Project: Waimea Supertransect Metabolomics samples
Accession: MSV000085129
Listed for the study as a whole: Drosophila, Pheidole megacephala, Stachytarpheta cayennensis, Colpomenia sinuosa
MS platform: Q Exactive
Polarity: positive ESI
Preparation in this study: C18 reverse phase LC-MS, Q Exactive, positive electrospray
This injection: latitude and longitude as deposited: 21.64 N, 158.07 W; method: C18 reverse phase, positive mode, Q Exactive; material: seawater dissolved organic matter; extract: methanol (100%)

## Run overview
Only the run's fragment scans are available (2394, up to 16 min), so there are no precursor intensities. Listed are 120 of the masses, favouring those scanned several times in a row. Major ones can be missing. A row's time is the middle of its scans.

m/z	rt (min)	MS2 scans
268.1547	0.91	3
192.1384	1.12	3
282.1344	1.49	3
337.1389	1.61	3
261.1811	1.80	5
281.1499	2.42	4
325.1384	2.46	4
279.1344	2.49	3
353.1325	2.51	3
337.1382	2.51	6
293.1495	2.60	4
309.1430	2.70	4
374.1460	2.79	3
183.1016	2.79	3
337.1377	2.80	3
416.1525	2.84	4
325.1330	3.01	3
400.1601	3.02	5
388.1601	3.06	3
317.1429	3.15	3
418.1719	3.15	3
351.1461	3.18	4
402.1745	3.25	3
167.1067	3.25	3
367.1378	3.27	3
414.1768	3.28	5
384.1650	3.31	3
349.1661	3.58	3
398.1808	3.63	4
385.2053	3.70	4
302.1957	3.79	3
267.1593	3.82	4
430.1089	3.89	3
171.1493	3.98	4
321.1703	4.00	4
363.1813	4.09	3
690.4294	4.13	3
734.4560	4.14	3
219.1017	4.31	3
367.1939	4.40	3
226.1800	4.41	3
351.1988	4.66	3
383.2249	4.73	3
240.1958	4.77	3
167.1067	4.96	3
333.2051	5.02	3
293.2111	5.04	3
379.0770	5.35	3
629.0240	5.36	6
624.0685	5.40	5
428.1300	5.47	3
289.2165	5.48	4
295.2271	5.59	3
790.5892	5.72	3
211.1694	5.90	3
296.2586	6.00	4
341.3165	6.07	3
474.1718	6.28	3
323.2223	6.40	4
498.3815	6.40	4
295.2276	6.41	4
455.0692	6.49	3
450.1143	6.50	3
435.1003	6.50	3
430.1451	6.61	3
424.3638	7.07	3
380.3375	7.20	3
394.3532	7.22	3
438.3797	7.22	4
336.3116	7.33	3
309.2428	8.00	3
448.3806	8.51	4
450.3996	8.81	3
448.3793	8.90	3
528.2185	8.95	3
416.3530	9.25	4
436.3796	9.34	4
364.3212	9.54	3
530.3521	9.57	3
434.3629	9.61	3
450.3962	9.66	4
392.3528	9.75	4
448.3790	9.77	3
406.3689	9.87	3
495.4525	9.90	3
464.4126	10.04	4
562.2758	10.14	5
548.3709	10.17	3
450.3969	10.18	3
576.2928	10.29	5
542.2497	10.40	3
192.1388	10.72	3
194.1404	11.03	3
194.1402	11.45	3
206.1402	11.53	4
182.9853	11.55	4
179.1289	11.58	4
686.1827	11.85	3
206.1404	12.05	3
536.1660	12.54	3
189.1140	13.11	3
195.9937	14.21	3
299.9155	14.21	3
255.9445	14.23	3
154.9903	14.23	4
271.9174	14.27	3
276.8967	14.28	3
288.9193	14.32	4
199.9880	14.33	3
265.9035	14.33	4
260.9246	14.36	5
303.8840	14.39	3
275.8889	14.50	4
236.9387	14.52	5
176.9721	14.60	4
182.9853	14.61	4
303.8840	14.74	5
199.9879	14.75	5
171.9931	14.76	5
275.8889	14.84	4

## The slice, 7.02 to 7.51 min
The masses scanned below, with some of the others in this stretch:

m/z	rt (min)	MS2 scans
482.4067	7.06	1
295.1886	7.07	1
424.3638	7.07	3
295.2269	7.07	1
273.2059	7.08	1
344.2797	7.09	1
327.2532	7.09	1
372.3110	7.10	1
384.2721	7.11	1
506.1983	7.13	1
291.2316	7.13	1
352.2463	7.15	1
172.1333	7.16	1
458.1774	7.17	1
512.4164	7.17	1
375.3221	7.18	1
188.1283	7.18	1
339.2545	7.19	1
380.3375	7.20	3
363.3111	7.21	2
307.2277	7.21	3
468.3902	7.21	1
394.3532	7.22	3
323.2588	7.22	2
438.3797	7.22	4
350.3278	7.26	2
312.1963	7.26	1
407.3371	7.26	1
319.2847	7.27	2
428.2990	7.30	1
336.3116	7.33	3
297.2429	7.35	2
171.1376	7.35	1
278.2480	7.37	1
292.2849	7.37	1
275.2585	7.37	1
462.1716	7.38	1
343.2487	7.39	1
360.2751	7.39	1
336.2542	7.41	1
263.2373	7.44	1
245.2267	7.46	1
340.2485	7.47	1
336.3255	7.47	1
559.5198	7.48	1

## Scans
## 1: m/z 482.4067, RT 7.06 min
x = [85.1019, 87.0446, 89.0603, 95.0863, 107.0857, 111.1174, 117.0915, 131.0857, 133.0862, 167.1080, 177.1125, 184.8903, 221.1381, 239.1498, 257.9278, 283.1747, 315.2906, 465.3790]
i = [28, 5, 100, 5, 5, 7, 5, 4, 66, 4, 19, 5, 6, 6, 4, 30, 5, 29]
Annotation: Likely formula C25H52O7 ([M+NH4]+, ion C25H56NO7+). Class: Organooxygen compounds.
Assigned peaks: 85.1019 C6H13+ | 87.0446 C4H7O2+ | 95.0863 C7H11+ | 107.0857 C8H11+ | 111.1174 C8H15+ | 117.0915 C6H13O2+ | 131.0857 C10H11+ | 167.1080 C10H15O2+ | 239.1498 C10H23O6+ | 465.3790 C25H53O7+ (NH3 lost)

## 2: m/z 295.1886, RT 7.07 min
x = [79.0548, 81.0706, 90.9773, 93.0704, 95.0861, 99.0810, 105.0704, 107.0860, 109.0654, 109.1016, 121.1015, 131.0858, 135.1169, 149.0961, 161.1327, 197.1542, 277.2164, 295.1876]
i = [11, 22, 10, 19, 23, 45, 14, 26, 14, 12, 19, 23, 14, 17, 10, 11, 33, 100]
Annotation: Likely formula C15H28O4 ([M+Na]+, ion C15H28NaO4+). This ion alone may not settle the call.
Assigned peaks: 79.0548 C6H7+ | 81.0706 C6H9+ | 93.0704 C7H9+ | 95.0861 C7H11+ | 99.0810 C6H11O+ (C9H17NaO3 lost) | 105.0704 C8H9+ | 107.0860 C8H11+ | 109.0654 C7H9O+ | 109.1016 C8H13+ (C7H15NaO4 lost) | 121.1015 C9H13+ | 131.0858 C10H11+ | 135.1169 C10H15+ | 149.0961 C10H13O+ | 161.1327 C12H17+ | 197.1542 C12H21O2+ (C3H7NaO2 lost) | 295.1876 C15H28NaO4+ (precursor)

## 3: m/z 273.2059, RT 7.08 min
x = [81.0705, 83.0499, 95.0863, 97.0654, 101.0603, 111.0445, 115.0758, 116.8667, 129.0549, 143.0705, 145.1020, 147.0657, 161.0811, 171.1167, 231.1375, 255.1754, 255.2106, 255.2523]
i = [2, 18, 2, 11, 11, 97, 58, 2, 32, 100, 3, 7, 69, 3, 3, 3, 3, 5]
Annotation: Elutes with scan 2, and together they fit one molecule, C15H28O4, as [M+Na]+ there and [M+H]+ here. So this ion is probably C15H29O4+.
Assigned peaks: 83.0499 C5H7O+ (C10H22O3 lost) | 97.0654 C6H9O+ (C9H20O3 lost) | 101.0603 C5H9O2+ (C10H20O2 lost) | 111.0445 C6H7O2+ | 115.0758 C6H11O2+ (C9H18O2 lost) | 129.0549 C6H9O3+ (C9H20O lost) | 143.0705 C7H11O3+ (C8H18O lost) | 147.0657 C6H11O4+ (C9H18 lost) | 161.0811 C7H13O4+ (C8H16 lost)

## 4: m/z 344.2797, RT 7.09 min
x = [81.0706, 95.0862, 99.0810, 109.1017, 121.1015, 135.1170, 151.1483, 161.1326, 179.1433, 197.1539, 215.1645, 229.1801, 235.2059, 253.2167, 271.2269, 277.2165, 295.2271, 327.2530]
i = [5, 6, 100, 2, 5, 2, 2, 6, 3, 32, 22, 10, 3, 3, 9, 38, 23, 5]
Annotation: Composition C19H38NO4+; not identified further.
Assigned peaks: 81.0706 C6H9+ | 95.0862 C7H11+ | 99.0810 C6H11O+ | 121.1015 C9H13+ | 161.1326 C12H17+ | 197.1539 C12H21O2+ (C7H17NO2 lost) | 215.1645 C12H23O3+ (C7H15NO lost) | 229.1801 C13H25O3+ (C6H13NO lost) | 271.2269 C16H31O3+ (C3H7NO lost) | 277.2165 C18H29O2+ | 295.2271 C18H31O3+ | 327.2530 C19H35O4+ (NH3 lost)

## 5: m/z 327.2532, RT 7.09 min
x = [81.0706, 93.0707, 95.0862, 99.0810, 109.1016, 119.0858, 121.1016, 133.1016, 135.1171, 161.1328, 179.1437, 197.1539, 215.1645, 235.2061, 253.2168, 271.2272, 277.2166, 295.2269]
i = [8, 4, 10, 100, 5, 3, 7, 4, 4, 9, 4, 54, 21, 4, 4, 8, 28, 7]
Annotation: Likely formula C19H34O4 ([M+H]+, ion C19H35O4+).
Assigned peaks: 81.0706 C6H9+ | 93.0707 C7H9+ | 95.0862 C7H11+ | 99.0810 C6H11O+ | 109.1016 C8H13+ | 121.1016 C9H13+ | 161.1328 C12H17+ | 197.1539 C12H21O2+ (C7H14O2 lost) | 215.1645 C12H23O3+ (C7H12O lost) | 253.2168 C16H29O2+ (C3H6O2 lost) | 271.2272 C16H31O3+ (C3H4O lost) | 277.2166 C18H29O2+ | 295.2269 C18H31O3+ (CH4O lost)

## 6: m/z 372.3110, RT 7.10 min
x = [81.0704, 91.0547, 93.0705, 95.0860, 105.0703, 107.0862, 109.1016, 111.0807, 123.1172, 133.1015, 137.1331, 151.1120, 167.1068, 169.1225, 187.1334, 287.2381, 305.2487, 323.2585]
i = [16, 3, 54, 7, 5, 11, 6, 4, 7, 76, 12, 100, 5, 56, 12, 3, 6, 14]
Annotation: Composition C21H42NO4+; not identified further.
Assigned peaks: 81.0704 C6H9+ | 93.0705 C7H9+ | 95.0860 C7H11+ | 105.0703 C8H9+ | 107.0862 C8H11+ | 109.1016 C8H13+ | 111.0807 C7H11O+ | 123.1172 C9H15+ | 133.1015 C10H13+ | 137.1331 C10H17+ | 151.1120 C10H15O+ | 167.1068 C10H15O2+ | 169.1225 C10H17O2+ | 187.1334 C10H19O3+ (C11H23NO lost) | 305.2487 C20H33O2+ | 323.2585 C20H35O3+

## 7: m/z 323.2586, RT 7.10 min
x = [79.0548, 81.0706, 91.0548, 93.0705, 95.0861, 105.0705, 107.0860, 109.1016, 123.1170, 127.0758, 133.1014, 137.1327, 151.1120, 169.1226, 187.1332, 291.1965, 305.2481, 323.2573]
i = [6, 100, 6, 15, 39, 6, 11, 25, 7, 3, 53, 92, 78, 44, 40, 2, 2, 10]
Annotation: Likely formula C20H34O3 ([M+H]+, ion C20H35O3+). Class: Prenol lipids.
Assigned peaks: 79.0548 C6H7+ | 81.0706 C6H9+ | 91.0548 C7H7+ | 93.0705 C7H9+ | 95.0861 C7H11+ | 105.0705 C8H9+ | 107.0860 C8H11+ | 109.1016 C8H13+ | 123.1170 C9H15+ | 133.1014 C10H13+ (C10H22O3 lost) | 137.1327 C10H17+ (C10H18O3 lost) | 151.1120 C10H15O+ (C10H20O2 lost) | 169.1226 C10H17O2+ (C10H18O lost) | 187.1332 C10H19O3+ (C10H16 lost) | 323.2573 C20H35O3+ (precursor)

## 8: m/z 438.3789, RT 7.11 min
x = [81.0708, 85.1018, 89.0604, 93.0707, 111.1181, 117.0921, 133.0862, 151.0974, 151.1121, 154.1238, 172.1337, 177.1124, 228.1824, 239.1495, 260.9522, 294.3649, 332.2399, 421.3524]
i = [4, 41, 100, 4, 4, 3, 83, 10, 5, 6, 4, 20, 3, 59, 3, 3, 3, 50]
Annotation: Likely formula C23H48O6 ([M+NH4]+, ion C23H52NO6+). Class: Organooxygen compounds.
Assigned peaks: 85.1018 C6H13+ | 93.0707 C7H9+ | 111.1181 C8H15+ | 151.0974 C6H15O4+ | 151.1121 C10H15O+ | 154.1238 C9H16NO+ | 239.1495 C10H23O6+ (C13H29N lost) | 421.3524 C23H49O6+ (NH3 lost)

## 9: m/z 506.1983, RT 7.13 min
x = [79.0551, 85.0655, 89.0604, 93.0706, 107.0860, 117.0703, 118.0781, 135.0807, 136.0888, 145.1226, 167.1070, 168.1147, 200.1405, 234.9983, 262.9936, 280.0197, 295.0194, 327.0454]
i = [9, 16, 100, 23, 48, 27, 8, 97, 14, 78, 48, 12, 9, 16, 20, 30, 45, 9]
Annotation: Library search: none. Ranked ion formulas (unconfirmed): C20H32N3O12+, score 0.13. Low-mass fragments fit 135.0807 C9H11O+, 117.0703 C9H9+, 107.0860 C8H11+, 93.0706 C7H9+, 89.0604 C4H9O2+, 85.0655 C5H9O+, 79.0551 C6H7+. Commonly read as 89.0604 (polyethylene glycol unit), though other structures fit.

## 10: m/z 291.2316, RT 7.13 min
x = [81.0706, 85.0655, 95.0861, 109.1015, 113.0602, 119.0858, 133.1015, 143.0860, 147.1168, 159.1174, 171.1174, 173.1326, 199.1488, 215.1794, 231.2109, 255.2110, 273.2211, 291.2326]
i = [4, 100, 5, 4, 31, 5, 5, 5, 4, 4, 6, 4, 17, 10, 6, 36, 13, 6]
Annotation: Composition C19H31O2+; not identified further.
Assigned peaks: 81.0706 C6H9+ | 85.0655 C5H9O+ | 95.0861 C7H11+ (C12H20O2 lost) | 113.0602 C6H9O2+ (C13H22 lost) | 119.0858 C9H11+ (C10H20O2 lost) | 133.1015 C10H13+ (C9H18O2 lost) | 143.0860 C11H11+ | 173.1326 C13H17+ (C6H14O2 lost) | 231.2109 C17H27+ (C2H4O2 lost) | 255.2110 C19H27+ (2 H2O lost) | 291.2326 C19H31O2+ (precursor)

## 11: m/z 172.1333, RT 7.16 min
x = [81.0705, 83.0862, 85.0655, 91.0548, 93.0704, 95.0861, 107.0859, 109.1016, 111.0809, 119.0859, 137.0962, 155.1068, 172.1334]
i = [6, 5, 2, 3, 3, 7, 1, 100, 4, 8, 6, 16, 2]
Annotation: Composition C9H18NO2+; not identified further.
Assigned peaks: 81.0705 C6H9+ (C3H9NO2 lost) | 83.0862 C6H11+ (C3H7NO2 lost) | 95.0861 C7H11+ (C2H7NO2 lost) | 109.1016 C8H13+ (CH5NO2 lost) | 119.0859 C9H11+ (2 H2O + NH3 lost) | 137.0962 C9H13O+ (H2O + NH3 lost) | 155.1068 C9H15O2+ (NH3 lost) | 172.1334 C9H18NO2+ (precursor)

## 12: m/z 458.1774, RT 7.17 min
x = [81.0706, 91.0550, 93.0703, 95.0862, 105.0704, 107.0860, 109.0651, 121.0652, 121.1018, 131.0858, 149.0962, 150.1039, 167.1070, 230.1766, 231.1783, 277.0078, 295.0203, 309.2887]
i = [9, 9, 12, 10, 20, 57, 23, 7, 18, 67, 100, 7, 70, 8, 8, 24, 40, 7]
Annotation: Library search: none. Ranked ion formulas (unconfirmed): C19H28N3O10+, score 0.39. Low-mass fragments fit 131.0858 C10H11+, 121.1018 C9H13+, 121.0652 C8H9O+, 109.0651 C7H9O+, 107.0860 C8H11+, 105.0704 C8H9+, 95.0862 C7H11+, 93.0703 C7H9+, 91.0550 C7H7+, 81.0706 C6H9+.

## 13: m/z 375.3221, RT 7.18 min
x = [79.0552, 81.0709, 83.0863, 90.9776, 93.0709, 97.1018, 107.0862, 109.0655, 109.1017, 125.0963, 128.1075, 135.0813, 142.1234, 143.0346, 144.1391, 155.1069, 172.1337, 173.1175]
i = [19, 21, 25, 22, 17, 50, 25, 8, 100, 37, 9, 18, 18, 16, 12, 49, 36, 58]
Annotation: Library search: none. Ranked ion formulas (unconfirmed): C20H43N2O4+, score 0.59. If C20H43N2O4+: fragments: 173.1175 C9H17O3+, 172.1337 C9H18NO2+, 155.1069 C9H15O2+, 144.1391 C8H18NO+, 143.0346 C6H7O4+, 142.1234 C8H16NO+, 135.0813 C9H11O+, 128.1075 C7H14NO+, 125.0963 C8H13O+, 109.1017 C8H13+, 109.0655 C7H9O+, 107.0862 C8H11+, 97.1018 C7H13+, 93.0709 C7H9+, 83.0863 C6H11+, 81.0709 C6H9+, 79.0552 C6H7+.

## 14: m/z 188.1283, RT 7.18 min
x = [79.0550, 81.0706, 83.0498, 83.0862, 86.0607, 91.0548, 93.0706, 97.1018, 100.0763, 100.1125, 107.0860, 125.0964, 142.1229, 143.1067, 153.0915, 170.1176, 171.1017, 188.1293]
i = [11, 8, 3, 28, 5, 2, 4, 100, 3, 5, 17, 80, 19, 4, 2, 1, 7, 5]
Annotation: Composition C9H18NO3+; not identified further.
Assigned peaks: 79.0550 C6H7+ | 81.0706 C6H9+ (C3H9NO3 lost) | 83.0862 C6H11+ (C3H7NO3 lost) | 86.0607 C4H8NO+ (C5H10O2 lost) | 97.1018 C7H13+ (C2H5NO3 lost) | 100.1125 C6H14N+ (C3H4O3 lost) | 107.0860 C8H11+ | 125.0964 C8H13O+ (CH5NO2 lost) | 142.1229 C8H16NO+ (CH2O2 lost) | 143.1067 C8H15O2+ (CH3NO lost) | 171.1017 C9H15O3+ (NH3 lost) | 188.1293 C9H18NO3+ (precursor)

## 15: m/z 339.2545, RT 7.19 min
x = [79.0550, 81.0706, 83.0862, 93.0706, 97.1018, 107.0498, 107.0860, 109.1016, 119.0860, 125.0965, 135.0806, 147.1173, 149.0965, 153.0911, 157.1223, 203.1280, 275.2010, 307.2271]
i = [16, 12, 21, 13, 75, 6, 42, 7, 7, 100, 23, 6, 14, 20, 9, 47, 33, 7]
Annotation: Composition C20H35O4+; not identified further.
Assigned peaks: 79.0550 C6H7+ | 81.0706 C6H9+ | 83.0862 C6H11+ | 93.0706 C7H9+ | 97.1018 C7H13+ | 107.0498 C7H7O+ | 107.0860 C8H11+ | 109.1016 C8H13+ | 119.0860 C9H11+ | 125.0965 C8H13O+ | 135.0806 C9H11O+ | 147.1173 C11H15+ (C9H20O4 lost) | 149.0965 C10H13O+ (C10H22O3 lost) | 153.0911 C9H13O2+ (C11H22O2 lost) | 157.1223 C9H17O2+ (C11H18O2 lost) | 203.1280 C10H19O4+ (C10H16 lost) | 275.2010 C18H27O2+ | 307.2271 C19H31O3+ (CH4O lost)

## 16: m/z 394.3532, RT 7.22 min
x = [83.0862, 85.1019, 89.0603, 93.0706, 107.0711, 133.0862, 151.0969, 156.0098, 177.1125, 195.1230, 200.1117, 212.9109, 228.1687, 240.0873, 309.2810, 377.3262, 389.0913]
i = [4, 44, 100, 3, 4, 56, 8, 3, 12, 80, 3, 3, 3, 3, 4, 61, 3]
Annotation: Likely formula C21H44O5 ([M+NH4]+, ion C21H48NO5+). Class: Organooxygen compounds.
Assigned peaks: 85.1019 C6H13+ | 107.0711 C4H11O3+ | 151.0969 C6H15O4+ | 195.1230 C8H19O5+ (C13H29N lost) | 309.2810 C20H37O2+ | 377.3262 C21H45O5+ (NH3 lost)
Candidates for C21H44O5 [M+NH4]+, with the chance of each: 2-[2-[2-(2-tridecoxyethoxy)ethoxy]ethoxy]ethanol, CCCCCCCCCCCCCOCCOCCOCCOCCO 0.13 | 2-[2-[2-(2-tridecan-7-yloxyethoxy)ethoxy]ethoxy]ethanol, CCCCCCC(CCCCCC)OCCOCCOCCOCCO 0.06 | CCCCCCCCCCCC(C)OCCOCCOCCOCCO (in silico) 0.04 | none of these 0.77

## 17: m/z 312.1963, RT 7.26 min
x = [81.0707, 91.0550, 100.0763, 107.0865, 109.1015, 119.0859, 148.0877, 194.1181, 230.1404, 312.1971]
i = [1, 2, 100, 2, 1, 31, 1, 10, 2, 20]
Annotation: Likely formula C20H25NO2 ([M+H]+, ion C20H26NO2+). Class: Benzene and substituted derivatives.
Assigned peaks: 100.0763 C5H10NO+ | 119.0859 C9H11+ (C11H15NO2 lost) | 194.1181 C11H16NO2+ (C9H10 lost) | 312.1971 C20H26NO2+ (precursor)
Candidates for C20H25NO2 [M+H]+, with the chance of each: [4-(2-phenylpropan-2-yl)phenyl] N,N-diethylcarbamate, CCN(CC)C(=O)Oc1ccc(C(C)(C)c2ccccc2)cc1 0.15 | none of these 0.85

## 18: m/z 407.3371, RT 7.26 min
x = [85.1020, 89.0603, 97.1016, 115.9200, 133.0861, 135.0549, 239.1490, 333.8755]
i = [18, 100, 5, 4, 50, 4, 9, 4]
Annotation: Composition C22H47O6+; not identified further. Class: Organooxygen compounds.
Assigned peaks: 85.1020 C6H13+ | 97.1016 C7H13+ | 239.1490 C10H23O6+ (C12H24 lost)

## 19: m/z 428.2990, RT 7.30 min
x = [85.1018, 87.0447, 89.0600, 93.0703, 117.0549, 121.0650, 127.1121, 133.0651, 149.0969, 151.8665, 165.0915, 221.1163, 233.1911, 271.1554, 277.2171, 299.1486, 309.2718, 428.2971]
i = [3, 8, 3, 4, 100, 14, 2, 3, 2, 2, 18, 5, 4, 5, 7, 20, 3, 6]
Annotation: Likely formula C23H38O6 ([M+NH4]+, ion C23H42NO6+). Class: Benzene and substituted derivatives.
Assigned peaks: 87.0447 C4H7O2+ | 93.0703 C7H9+ | 117.0549 C5H9O3+ | 121.0650 C8H9O+ | 165.0915 C10H13O2+ | 271.1554 C14H23O5+ (C9H19NO lost) | 277.2171 C18H29O2+ (C5H13NO4 lost)
Candidates for C23H38O6 [M+NH4]+, with the chance of each: COC(=O)COCCOCCOCCOc1ccc(C(C)(C)CC(C)(C)C)cc1 (in silico) 0.20 | CCCCCCCCc1ccc(OCCOCCOCCOCC(=O)OC)cc1 0.04 | none of these 0.76

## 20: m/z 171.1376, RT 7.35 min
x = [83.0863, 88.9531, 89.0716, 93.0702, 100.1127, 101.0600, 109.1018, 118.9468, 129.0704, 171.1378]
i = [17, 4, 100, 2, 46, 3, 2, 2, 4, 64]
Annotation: Likely formula C10H18O2 ([M+H]+, ion C10H19O2+).

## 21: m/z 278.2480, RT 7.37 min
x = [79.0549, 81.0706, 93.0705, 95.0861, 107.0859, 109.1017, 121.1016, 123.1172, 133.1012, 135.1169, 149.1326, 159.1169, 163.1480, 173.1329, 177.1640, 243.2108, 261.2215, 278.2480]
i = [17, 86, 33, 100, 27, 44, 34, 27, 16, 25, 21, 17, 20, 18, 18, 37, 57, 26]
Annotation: Composition C18H32NO+; not identified further.
Assigned peaks: 79.0549 C6H7+ (C12H25NO lost) | 81.0706 C6H9+ (C12H23NO lost) | 93.0705 C7H9+ (C11H23NO lost) | 95.0861 C7H11+ (C11H21NO lost) | 107.0859 C8H11+ (C10H21NO lost) | 109.1017 C8H13+ (C10H19NO lost) | 121.1016 C9H13+ (C9H19NO lost) | 123.1172 C9H15+ (C9H17NO lost) | 133.1012 C10H13+ (C8H19NO lost) | 135.1169 C10H15+ (C8H17NO lost) | 149.1326 C11H17+ (C7H15NO lost) | 163.1480 C12H19+ (C6H13NO lost) | 177.1640 C13H21+ (C5H11NO lost) | 243.2108 C18H27+ (H2O + NH3 lost) | 261.2215 C18H29O+ (NH3 lost) | 278.2480 C18H32NO+ (precursor)

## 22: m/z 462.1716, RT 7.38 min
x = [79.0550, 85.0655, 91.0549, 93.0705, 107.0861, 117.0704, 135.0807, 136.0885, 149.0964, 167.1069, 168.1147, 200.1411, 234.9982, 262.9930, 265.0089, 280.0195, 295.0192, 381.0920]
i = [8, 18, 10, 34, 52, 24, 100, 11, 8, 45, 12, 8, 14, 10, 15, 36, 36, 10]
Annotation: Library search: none. Formula: undetermined. Low-mass fragments fit 149.0964 C10H13O+, 117.0704 C9H9+, 107.0861 C8H11+, 93.0705 C7H9+, 91.0549 C7H7+, 85.0655 C5H9O+, 79.0550 C6H7+.

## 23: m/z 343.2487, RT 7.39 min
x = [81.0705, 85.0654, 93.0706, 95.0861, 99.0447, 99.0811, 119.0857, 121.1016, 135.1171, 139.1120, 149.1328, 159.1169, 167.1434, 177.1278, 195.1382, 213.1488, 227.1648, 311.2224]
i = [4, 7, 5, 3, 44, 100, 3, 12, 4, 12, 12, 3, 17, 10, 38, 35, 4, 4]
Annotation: Composition C19H35O5+; not identified further. This ion alone may not settle the call.
Assigned peaks: 81.0705 C6H9+ | 85.0654 C5H9O+ | 93.0706 C7H9+ | 99.0447 C5H7O2+ | 99.0811 C6H11O+ | 121.1016 C9H13+ | 135.1171 C10H15+ | 139.1120 C9H15O+ | 149.1328 C11H17+ (C8H18O5 lost) | 167.1434 C11H19O+ (C8H16O4 lost) | 177.1278 C12H17O+ | 195.1382 C12H19O2+ (C7H16O3 lost) | 213.1488 C12H21O3+ (C7H14O2 lost) | 227.1648 C13H23O3+ (C6H12O2 lost)

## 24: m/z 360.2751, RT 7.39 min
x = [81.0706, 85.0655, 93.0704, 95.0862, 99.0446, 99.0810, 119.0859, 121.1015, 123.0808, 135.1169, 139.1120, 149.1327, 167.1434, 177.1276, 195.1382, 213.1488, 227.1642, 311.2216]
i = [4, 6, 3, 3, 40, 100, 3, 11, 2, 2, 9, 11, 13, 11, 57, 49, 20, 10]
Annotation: Composition C19H38NO5+; not identified further.
Assigned peaks: 81.0706 C6H9+ | 85.0655 C5H9O+ | 99.0446 C5H7O2+ | 99.0810 C6H11O+ | 121.1015 C9H13+ | 139.1120 C9H15O+ | 149.1327 C11H17+ | 167.1434 C11H19O+ (C8H19NO4 lost) | 177.1276 C12H17O+ | 195.1382 C12H19O2+ | 213.1488 C12H21O3+ (C7H17NO2 lost) | 227.1642 C13H23O3+ (C6H15NO2 lost)

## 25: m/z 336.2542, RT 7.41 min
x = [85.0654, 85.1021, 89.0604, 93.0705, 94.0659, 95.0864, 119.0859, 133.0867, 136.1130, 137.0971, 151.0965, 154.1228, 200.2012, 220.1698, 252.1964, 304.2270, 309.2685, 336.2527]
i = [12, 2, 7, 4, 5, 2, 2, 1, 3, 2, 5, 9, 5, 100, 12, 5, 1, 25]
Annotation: Ion formula probably C20H34NO3+.
Assigned peaks: 85.0654 C5H9O+ | 93.0705 C7H9+ | 94.0659 C6H8N+ | 154.1228 C9H16NO+ (C11H18O2 lost) | 200.2012 C12H26NO+ (C8H8O2 lost) | 220.1698 C14H22NO+ (C6H12O2 lost) | 252.1964 C15H26NO2+ (C5H8O lost) | 336.2527 C20H34NO3+ (precursor)

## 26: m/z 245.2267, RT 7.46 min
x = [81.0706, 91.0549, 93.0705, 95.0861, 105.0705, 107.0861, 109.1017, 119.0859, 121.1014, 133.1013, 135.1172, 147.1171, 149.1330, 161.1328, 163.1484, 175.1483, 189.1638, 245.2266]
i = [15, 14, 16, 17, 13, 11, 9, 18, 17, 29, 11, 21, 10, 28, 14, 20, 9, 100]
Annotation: Composition C18H29+; not identified further.
Assigned peaks: 81.0706 C6H9+ (C12H20 lost) | 91.0549 C7H7+ (C11H22 lost) | 93.0705 C7H9+ (C11H20 lost) | 95.0861 C7H11+ (C11H18 lost) | 105.0705 C8H9+ (C10H20 lost) | 107.0861 C8H11+ (C10H18 lost) | 109.1017 C8H13+ (C10H16 lost) | 119.0859 C9H11+ (C9H18 lost) | 121.1014 C9H13+ (C9H16 lost) | 133.1013 C10H13+ (C8H16 lost) | 135.1172 C10H15+ (C8H14 lost) | 147.1171 C11H15+ (C7H14 lost) | 149.1330 C11H17+ (C7H12 lost) | 161.1328 C12H17+ (C6H12 lost) | 163.1484 C12H19+ (C6H10 lost) | 175.1483 C13H19+ (C5H10 lost) | 189.1638 C14H21+ (C4H8 lost) | 245.2266 C18H29+ (precursor)

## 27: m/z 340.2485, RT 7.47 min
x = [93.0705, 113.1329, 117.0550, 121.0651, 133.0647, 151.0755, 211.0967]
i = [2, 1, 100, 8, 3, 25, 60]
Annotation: Composition C19H34NO4+; not identified further. Class: Benzene and substituted derivatives.
Assigned peaks: 117.0550 C5H9O3+ | 121.0651 C8H9O+ | 151.0755 C9H11O2+ (C10H23NO2 lost) | 211.0967 C11H15O4+ (C8H19N lost)

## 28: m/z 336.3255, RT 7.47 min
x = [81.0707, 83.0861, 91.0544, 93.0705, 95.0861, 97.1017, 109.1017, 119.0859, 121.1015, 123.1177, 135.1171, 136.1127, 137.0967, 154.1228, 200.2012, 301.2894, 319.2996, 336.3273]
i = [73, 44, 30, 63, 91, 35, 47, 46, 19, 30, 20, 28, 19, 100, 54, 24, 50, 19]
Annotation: Tentatively the lipid FA 22:2 amide (C22H41NO, [M+H]+).
Assigned peaks: 81.0707 C6H9+ | 83.0861 C6H11+ | 91.0544 C7H7+ | 93.0705 C7H9+ | 95.0861 C7H11+ | 97.1017 C7H13+ | 109.1017 C8H13+ | 119.0859 C9H11+ | 121.1015 C9H13+ | 123.1177 C9H15+ | 135.1171 C10H15+ | 136.1127 C9H14N+ | 137.0967 C9H13O+ (C13H29N lost) | 154.1228 C9H16NO+ (C13H26 lost) | 200.2012 C12H26NO+ (C10H16 lost) | 301.2894 C22H37+ (H2O + NH3 lost) | 319.2996 C22H39O+ (NH3 lost) | 336.3273 C22H42NO+ (precursor)

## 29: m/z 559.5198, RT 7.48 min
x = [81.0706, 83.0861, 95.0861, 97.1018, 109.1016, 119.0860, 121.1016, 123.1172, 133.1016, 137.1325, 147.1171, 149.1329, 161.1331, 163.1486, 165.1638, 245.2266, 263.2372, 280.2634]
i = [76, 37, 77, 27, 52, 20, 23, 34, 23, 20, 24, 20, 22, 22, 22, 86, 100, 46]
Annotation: Composition C36H67N2O2+; not identified further.
Assigned peaks: 81.0706 C6H9+ | 83.0861 C6H11+ | 95.0861 C7H11+ | 97.1018 C7H13+ | 109.1016 C8H13+ | 119.0860 C9H11+ | 121.1016 C9H13+ | 123.1172 C9H15+ | 133.1016 C10H13+ | 137.1325 C10H17+ | 147.1171 C11H15+ | 149.1329 C11H17+ | 161.1331 C12H17+ | 163.1486 C12H19+ | 165.1638 C12H21+ | 245.2266 C18H29+ | 263.2372 C18H31O+

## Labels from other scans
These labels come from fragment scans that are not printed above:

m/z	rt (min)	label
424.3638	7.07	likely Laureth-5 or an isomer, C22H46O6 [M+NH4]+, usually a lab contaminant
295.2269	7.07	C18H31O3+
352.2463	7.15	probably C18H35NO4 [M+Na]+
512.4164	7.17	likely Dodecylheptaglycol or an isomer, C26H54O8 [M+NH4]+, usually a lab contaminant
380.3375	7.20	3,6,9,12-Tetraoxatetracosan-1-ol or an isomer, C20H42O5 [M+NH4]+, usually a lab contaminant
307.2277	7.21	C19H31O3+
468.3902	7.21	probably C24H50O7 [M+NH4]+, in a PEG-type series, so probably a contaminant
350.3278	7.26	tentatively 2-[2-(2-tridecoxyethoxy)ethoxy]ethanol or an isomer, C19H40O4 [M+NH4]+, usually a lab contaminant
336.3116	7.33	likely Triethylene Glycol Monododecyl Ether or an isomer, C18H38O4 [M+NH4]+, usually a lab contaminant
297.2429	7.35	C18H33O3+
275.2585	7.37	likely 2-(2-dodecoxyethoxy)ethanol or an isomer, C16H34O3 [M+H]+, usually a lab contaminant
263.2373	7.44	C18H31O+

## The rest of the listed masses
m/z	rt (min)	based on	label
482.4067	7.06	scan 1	probably C25H52O7 [M+NH4]+
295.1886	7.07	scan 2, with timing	probably [M+Na]+ of the molecule that gives 273.2059 (C15H28O4)
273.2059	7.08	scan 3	probably C15H28O4 [M+H]+
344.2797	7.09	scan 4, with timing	probably [M+NH4]+ of the molecule that gives 327.2532 (C19H34O4)
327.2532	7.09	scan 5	probably C19H34O4 [M+H]+
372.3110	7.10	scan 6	C21H42NO4+
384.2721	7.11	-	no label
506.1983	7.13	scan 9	no label
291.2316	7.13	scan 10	C19H31O2+
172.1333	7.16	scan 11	C9H18NO2+
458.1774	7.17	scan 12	no label
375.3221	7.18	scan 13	no label
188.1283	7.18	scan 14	C9H18NO3+
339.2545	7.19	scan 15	C20H35O4+
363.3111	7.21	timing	probably [M+H]+ of the molecule that gives 380.3375 (3,6,9,12-Tetraoxatetracosan-1-ol or an isomer), usually a lab contaminant
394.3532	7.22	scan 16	probably C21H44O5 [M+NH4]+
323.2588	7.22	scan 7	probably C20H34O3 [M+H]+
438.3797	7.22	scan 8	probably C23H48O6 [M+NH4]+
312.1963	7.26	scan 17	probably C20H25NO2 [M+H]+
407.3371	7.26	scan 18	C22H47O6+
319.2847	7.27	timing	probably [M+H]+ of the molecule that gives 336.3116 (likely Triethylene Glycol Monododecyl Ether or an isomer), usually a lab contaminant
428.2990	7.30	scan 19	probably C23H38O6 [M+NH4]+
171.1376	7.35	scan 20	probably C10H18O2 [M+H]+
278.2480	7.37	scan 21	C18H32NO+
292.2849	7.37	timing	probably [M+NH4]+ of the molecule that gives 275.2585 (likely 2-(2-dodecoxyethoxy)ethanol or an isomer), usually a lab contaminant
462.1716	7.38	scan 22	no label
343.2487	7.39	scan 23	probably C19H35O5+
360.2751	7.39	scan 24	C19H38NO5+
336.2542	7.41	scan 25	tentatively C20H34NO3+
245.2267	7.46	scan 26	C18H29+
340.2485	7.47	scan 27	C19H34NO4+
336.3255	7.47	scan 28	tentatively FA 22:2 amide, C22H41NO [M+H]+, usually a lab contaminant
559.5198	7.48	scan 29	C36H67N2O2+

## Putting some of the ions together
- At 7.08 min, 2 masses probably come from one molecule, C15H28O4: 273.2059 [M+H]+ and 295.1886 [M+Na]+.
- At 7.09 min, 2 masses probably come from one molecule, C19H34O4: 327.2532 [M+H]+ and 344.2797 [M+NH4]+.
- At 7.20 min, 2 masses probably come from one molecule, 3,6,9,12-Tetraoxatetracosan-1-ol or an isomer (C20H42O5), usually a lab contaminant: 380.3375 [M+NH4]+ and 363.3111 [M+H]+.
- At 7.33 min, 2 masses probably come from one molecule, likely Triethylene Glycol Monododecyl Ether or an isomer (C18H38O4), usually a lab contaminant: 336.3116 [M+NH4]+ and 319.2847 [M+H]+.
- At 7.37 min, 2 masses probably come from one molecule, likely 2-(2-dodecoxyethoxy)ethanol or an isomer (C16H34O3), usually a lab contaminant: 275.2585 [M+H]+ and 292.2849 [M+NH4]+.